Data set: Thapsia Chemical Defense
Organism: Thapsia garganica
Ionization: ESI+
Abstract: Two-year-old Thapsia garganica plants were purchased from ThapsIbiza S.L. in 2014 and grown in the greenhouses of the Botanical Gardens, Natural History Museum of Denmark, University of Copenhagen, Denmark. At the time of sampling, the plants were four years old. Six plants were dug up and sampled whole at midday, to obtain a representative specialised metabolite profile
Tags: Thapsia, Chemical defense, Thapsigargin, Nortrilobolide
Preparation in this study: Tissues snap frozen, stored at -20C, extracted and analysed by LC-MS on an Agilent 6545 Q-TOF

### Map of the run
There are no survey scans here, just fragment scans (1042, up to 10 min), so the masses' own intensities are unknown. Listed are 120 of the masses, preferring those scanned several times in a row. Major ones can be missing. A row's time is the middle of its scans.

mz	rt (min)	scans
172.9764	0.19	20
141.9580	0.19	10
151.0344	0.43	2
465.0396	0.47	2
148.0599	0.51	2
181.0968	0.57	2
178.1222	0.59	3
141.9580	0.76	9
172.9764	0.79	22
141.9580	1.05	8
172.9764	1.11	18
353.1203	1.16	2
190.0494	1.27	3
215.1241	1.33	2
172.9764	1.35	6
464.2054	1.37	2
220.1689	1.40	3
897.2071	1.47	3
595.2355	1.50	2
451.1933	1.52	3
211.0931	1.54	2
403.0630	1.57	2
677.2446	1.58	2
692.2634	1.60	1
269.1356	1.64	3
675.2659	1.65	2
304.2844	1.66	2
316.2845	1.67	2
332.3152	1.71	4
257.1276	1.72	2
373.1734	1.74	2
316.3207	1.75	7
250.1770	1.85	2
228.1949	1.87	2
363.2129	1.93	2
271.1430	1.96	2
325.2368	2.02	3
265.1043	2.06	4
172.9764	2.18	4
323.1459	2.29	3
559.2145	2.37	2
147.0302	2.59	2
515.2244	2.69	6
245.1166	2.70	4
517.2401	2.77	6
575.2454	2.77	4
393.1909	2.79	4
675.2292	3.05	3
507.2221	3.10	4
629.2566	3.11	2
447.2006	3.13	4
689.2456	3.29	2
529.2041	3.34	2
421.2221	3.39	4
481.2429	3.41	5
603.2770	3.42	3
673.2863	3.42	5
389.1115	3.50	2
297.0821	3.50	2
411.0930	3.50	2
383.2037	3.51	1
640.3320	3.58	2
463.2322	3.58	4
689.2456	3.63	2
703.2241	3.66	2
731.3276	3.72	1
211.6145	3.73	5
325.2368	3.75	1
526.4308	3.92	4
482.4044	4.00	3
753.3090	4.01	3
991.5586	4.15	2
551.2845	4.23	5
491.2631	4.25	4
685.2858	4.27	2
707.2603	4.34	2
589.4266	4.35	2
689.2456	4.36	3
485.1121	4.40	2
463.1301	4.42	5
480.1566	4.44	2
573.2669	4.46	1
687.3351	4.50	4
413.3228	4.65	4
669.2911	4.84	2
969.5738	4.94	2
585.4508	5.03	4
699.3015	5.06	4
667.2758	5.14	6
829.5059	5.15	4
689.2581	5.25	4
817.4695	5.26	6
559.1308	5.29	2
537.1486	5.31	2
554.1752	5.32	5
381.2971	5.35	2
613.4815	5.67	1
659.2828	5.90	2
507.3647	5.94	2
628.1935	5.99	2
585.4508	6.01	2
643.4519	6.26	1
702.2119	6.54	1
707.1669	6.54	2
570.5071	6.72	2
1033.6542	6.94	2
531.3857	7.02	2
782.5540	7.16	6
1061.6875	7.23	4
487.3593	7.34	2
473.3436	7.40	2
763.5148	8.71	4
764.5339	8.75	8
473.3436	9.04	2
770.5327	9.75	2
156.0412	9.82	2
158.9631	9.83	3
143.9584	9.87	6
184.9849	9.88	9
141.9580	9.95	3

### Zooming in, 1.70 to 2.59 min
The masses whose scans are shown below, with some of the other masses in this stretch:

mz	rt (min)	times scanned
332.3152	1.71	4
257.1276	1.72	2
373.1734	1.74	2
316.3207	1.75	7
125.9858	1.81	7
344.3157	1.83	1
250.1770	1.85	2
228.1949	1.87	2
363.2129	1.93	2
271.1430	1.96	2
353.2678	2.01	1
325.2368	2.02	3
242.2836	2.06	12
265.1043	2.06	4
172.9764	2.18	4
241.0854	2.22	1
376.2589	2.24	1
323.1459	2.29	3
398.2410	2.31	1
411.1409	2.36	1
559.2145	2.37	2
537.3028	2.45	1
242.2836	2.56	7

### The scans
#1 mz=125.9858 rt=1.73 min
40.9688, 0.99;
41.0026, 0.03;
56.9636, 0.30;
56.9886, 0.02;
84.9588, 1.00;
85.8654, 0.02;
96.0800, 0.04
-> Reads as inorganic or metal-containing ion.

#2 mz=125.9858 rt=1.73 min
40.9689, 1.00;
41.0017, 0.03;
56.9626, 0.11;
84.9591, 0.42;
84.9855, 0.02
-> Reads as inorganic or metal-containing ion.

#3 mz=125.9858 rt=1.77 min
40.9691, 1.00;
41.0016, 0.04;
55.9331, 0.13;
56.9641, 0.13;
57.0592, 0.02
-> Reads as inorganic or metal-containing ion.

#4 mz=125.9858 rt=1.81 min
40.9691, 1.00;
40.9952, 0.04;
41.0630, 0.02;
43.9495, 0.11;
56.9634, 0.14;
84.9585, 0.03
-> Reads as inorganic or metal-containing ion.

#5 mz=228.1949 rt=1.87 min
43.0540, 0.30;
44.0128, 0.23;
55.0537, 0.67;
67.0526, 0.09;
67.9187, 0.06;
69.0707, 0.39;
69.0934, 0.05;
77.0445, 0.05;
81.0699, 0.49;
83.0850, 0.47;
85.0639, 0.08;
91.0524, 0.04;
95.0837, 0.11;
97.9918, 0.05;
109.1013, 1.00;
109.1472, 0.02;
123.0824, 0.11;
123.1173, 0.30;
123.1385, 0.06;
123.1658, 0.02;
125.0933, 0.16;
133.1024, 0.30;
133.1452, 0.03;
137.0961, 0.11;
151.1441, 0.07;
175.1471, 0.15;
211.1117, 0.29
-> Ion C13H26NO2+, likely [M+H]+ of C13H25NO2; structure open.
Assigned peaks: m/z 175.1471 C13H19+ loss of 2 H2O + NH3; m/z 123.1173 C9H15+; m/z 109.1013 C8H13+; m/z 85.0639 C5H9O+; m/z 83.0850 C6H11+; m/z 81.0699 C6H9+; m/z 69.0707 C5H9+; m/z 55.0537 C4H7+; m/z 44.0128 CH2NO+; m/z 43.0540 C3H7+

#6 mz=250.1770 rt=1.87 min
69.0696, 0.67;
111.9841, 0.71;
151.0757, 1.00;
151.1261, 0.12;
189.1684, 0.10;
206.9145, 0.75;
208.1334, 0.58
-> Elutes with scan 5, and together they fit one molecule, C13H25NO2, as [M+H]+ there and [M+Na]+ here. The ion is then C13H25NNaO2+.

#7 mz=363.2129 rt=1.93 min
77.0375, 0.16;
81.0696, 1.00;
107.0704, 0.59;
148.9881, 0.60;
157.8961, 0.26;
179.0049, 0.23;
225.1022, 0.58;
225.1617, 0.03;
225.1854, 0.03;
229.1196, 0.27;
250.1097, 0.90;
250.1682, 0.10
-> Ion formula probably C19H32NaO5+. Another ion of the same compound would help confirm this. Some main peaks are unassigned, so the spectrum may be mixed.

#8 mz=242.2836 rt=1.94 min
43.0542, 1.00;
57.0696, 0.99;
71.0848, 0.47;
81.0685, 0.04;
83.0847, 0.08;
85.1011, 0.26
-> Composition C16H36N+; not identified further. Class: Organonitrogen compounds.
Assigned peaks: m/z 85.1011 C6H13+; m/z 83.0847 C6H11+; m/z 71.0848 C5H11+; m/z 57.0696 C4H9+; m/z 43.0542 C3H7+

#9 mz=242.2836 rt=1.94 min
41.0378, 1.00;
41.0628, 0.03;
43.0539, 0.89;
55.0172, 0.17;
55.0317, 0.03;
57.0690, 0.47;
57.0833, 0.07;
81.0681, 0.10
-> Composition C16H36N+; not identified further. Class: Organonitrogen compounds.
Assigned peaks: m/z 57.0690 C4H9+; m/z 43.0539 C3H7+; m/z 41.0378 C3H5+

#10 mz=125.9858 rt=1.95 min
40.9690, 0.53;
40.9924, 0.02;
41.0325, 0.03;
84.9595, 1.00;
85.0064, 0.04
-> Reads as inorganic or metal-containing ion.

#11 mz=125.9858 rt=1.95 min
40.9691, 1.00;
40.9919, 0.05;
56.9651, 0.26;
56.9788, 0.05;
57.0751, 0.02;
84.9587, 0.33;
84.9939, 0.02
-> Reads as inorganic or metal-containing ion.

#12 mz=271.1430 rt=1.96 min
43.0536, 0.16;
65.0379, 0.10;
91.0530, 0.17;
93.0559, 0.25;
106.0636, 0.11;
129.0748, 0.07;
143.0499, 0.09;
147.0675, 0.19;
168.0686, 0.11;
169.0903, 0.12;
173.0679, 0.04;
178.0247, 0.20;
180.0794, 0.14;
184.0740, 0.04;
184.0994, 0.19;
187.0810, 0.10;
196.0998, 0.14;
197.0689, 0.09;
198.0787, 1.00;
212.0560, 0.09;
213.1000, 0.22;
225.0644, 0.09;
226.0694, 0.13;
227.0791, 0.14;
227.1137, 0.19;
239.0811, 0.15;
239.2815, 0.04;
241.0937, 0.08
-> Ion C16H19N2O2+, likely [M+H]+ of C16H18N2O2; structure open. A better scan would help confirm this.
Assigned peaks: m/z 198.0787 C12H10N2O+•; m/z 196.0998 C13H12N2+•; m/z 184.0994 C12H12N2+•; m/z 180.0794 C13H10N+ loss of C3H9NO2; m/z 168.0686 C11H8N2+•; m/z 147.0675 C9H9NO+•; m/z 143.0499 C10H7O+; m/z 93.0559 C6H7N+•; m/z 91.0530 C7H7+; m/z 65.0379 C5H5+; m/z 43.0536 C3H7+

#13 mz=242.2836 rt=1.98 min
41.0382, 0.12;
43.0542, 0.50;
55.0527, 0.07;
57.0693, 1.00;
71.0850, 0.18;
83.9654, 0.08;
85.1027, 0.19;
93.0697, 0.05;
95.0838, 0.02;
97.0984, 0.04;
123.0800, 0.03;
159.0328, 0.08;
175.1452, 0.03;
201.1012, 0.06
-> Composition C16H36N+; not identified further. Class: Organonitrogen compounds.
Assigned peaks: m/z 71.0850 C5H11+; m/z 57.0693 C4H9+; m/z 43.0542 C3H7+; m/z 41.0382 C3H5+

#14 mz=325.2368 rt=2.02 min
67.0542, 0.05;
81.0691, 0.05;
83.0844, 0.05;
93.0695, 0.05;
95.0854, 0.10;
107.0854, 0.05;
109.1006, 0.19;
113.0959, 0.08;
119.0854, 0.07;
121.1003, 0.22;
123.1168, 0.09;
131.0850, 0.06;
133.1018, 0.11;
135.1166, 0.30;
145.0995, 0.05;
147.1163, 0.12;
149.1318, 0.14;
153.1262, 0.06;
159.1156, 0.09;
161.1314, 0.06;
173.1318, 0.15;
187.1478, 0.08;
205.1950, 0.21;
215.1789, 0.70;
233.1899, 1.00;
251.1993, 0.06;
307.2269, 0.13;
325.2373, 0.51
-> Likely the lipid MG 16:3 (C19H32O4, [M+H]+).
Assigned peaks: m/z 325.2373 precursor; m/z 307.2269 C19H31O3+ loss of H2O; m/z 251.1993 C16H27O2+ loss of C3H6O2; m/z 233.1899 C16H25O+ loss of C3H8O3; m/z 215.1789 C16H23+; m/z 205.1950 C15H25+; m/z 173.1318 C13H17+; m/z 161.1314 C12H17+; m/z 159.1156 C12H15+; m/z 153.1262 C10H17O+; m/z 149.1318 C11H17+; m/z 147.1163 C11H15+; m/z 135.1166 C10H15+; m/z 133.1018 C10H13+; m/z 131.0850 C10H11+; m/z 123.1168 C9H15+; m/z 121.1003 C9H13+; m/z 119.0854 C9H11+; m/z 113.0959 C7H13O+; m/z 109.1006 C8H13+; m/z 107.0854 C8H11+; m/z 95.0854 C7H11+; m/z 93.0695 C7H9+; m/z 83.0844 C6H11+; m/z 81.0691 C6H9+; m/z 67.0542 C5H7+

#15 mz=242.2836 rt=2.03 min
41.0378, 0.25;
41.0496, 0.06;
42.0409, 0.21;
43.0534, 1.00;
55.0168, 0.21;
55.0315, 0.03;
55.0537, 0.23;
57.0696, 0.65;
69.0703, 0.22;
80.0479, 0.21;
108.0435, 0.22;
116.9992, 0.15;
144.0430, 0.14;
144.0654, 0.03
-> Composition C16H36N+; not identified further. Class: Organonitrogen compounds.
Assigned peaks: m/z 69.0703 C5H9+; m/z 57.0696 C4H9+; m/z 55.0537 C4H7+; m/z 43.0534 C3H7+; m/z 41.0378 C3H5+

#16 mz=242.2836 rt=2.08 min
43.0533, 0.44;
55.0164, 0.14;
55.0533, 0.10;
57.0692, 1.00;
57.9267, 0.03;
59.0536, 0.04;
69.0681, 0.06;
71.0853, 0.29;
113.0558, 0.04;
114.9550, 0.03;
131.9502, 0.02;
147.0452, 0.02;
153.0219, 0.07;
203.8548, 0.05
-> Composition C16H36N+; not identified further. Class: Organonitrogen compounds.
Assigned peaks: m/z 71.0853 C5H11+; m/z 57.0692 C4H9+; m/z 55.0533 C4H7+; m/z 43.0533 C3H7+

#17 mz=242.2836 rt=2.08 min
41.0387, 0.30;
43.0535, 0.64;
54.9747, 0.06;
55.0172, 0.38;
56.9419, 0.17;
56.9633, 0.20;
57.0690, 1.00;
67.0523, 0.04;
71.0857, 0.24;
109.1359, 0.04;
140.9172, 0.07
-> Composition C16H36N+; not identified further. Class: Organonitrogen compounds.
Assigned peaks: m/z 71.0857 C5H11+; m/z 57.0690 C4H9+; m/z 43.0535 C3H7+; m/z 41.0387 C3H5+

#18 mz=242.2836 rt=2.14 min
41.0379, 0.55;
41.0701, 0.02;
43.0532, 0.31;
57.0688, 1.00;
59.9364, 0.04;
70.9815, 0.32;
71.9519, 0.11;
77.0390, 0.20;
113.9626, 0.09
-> Composition C16H36N+; not identified further. Class: Organonitrogen compounds.
Assigned peaks: m/z 57.0688 C4H9+; m/z 43.0532 C3H7+; m/z 41.0379 C3H5+

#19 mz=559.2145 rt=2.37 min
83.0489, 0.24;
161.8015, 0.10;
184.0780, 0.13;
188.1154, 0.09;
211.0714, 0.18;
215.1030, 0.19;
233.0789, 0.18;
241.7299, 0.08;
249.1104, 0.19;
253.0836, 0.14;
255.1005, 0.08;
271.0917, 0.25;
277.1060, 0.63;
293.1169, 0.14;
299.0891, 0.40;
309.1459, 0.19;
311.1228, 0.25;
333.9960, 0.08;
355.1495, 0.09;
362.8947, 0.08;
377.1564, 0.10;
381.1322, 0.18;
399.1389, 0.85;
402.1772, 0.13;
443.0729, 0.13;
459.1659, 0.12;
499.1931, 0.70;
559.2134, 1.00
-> Ion C27H36NaO11+, likely [M+Na]+ of C27H36O11; structure open. Class: Carboxylic acids and derivatives.
Assigned peaks: m/z 559.2134 precursor; m/z 499.1931 C25H32NaO9+ loss of C2H4O2; m/z 459.1659 C24H27O9+; m/z 399.1389 C20H24NaO7+; m/z 381.1322 C20H22NaO6+; m/z 355.1495 C19H24NaO5+; m/z 311.1228 C17H20NaO4+; m/z 293.1169 C19H17O3+; m/z 271.0917 C14H16NaO4+; m/z 215.1030 C12H16NaO2+; m/z 211.0714 C12H12NaO2+; m/z 83.0489 C5H7O+

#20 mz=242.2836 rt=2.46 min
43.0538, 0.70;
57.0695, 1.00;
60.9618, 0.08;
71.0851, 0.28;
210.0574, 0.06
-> Composition C16H36N+; not identified further. Class: Organonitrogen compounds.
Assigned peaks: m/z 71.0851 C5H11+; m/z 57.0695 C4H9+; m/z 43.0538 C3H7+

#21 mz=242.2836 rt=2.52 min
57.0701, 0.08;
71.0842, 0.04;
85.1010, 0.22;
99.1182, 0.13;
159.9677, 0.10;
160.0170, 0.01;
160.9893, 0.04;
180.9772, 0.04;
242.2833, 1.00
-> Composition C16H36N+; not identified further. Class: Organonitrogen compounds.
Assigned peaks: m/z 242.2833 precursor; m/z 85.1010 C6H13+; m/z 71.0842 C5H11+; m/z 57.0701 C4H9+

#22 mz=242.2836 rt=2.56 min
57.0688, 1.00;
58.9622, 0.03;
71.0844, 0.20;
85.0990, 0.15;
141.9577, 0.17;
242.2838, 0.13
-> Composition C16H36N+; not identified further. Class: Organonitrogen compounds.
Assigned peaks: m/z 242.2838 precursor; m/z 71.0844 C5H11+; m/z 57.0688 C4H9+

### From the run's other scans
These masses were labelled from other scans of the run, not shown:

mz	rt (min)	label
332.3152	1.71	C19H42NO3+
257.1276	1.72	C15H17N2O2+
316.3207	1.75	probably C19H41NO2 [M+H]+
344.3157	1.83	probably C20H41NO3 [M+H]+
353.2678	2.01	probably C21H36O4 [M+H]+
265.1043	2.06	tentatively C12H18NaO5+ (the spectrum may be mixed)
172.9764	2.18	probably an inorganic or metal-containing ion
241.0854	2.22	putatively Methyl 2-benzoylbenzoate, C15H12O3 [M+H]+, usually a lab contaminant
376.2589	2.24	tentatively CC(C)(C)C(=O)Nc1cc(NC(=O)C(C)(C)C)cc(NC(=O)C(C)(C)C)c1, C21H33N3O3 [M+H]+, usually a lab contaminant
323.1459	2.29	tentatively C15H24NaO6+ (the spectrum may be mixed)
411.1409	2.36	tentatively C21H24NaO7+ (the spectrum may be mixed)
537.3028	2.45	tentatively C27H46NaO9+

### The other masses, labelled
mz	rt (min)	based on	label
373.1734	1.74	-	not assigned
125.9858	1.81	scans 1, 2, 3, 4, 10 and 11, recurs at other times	probably an inorganic or metal-containing ion (perhaps background, or a peak's tail)
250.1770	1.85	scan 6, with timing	probably [M+Na]+ of the molecule that gives 228.1949 (C13H25NO2)
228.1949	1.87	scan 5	probably C13H25NO2 [M+H]+
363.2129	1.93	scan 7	tentatively C19H32NaO5+ (the spectrum may be mixed)
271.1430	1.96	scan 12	probably C16H18N2O2 [M+H]+
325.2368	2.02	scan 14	likely MG 16:3, C19H32O4 [M+H]+
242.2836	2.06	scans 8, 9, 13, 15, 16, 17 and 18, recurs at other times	C16H36N+ (perhaps background, or a peak's tail)
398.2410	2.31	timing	probably [M+Na]+ of the molecule that gives 376.2589 (C21H33N3O3), usually a lab contaminant
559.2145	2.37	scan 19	probably C27H36O11 [M+Na]+
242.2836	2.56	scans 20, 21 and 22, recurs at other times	C16H36N+ (perhaps background, or a peak's tail)

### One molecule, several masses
- At 1.87 min, 2 masses probably come from one molecule, C13H25NO2: 228.1949 [M+H]+ and 250.1770 [M+Na]+.
- At 2.24 min, 2 masses probably come from one molecule, tentatively CC(C)(C)C(=O)Nc1cc(NC(=O)C(C)(C)C)cc(NC(=O)C(C)(C)C)c1 (C21H33N3O3), usually a lab contaminant: 376.2589 [M+H]+ and 398.2410 [M+Na]+.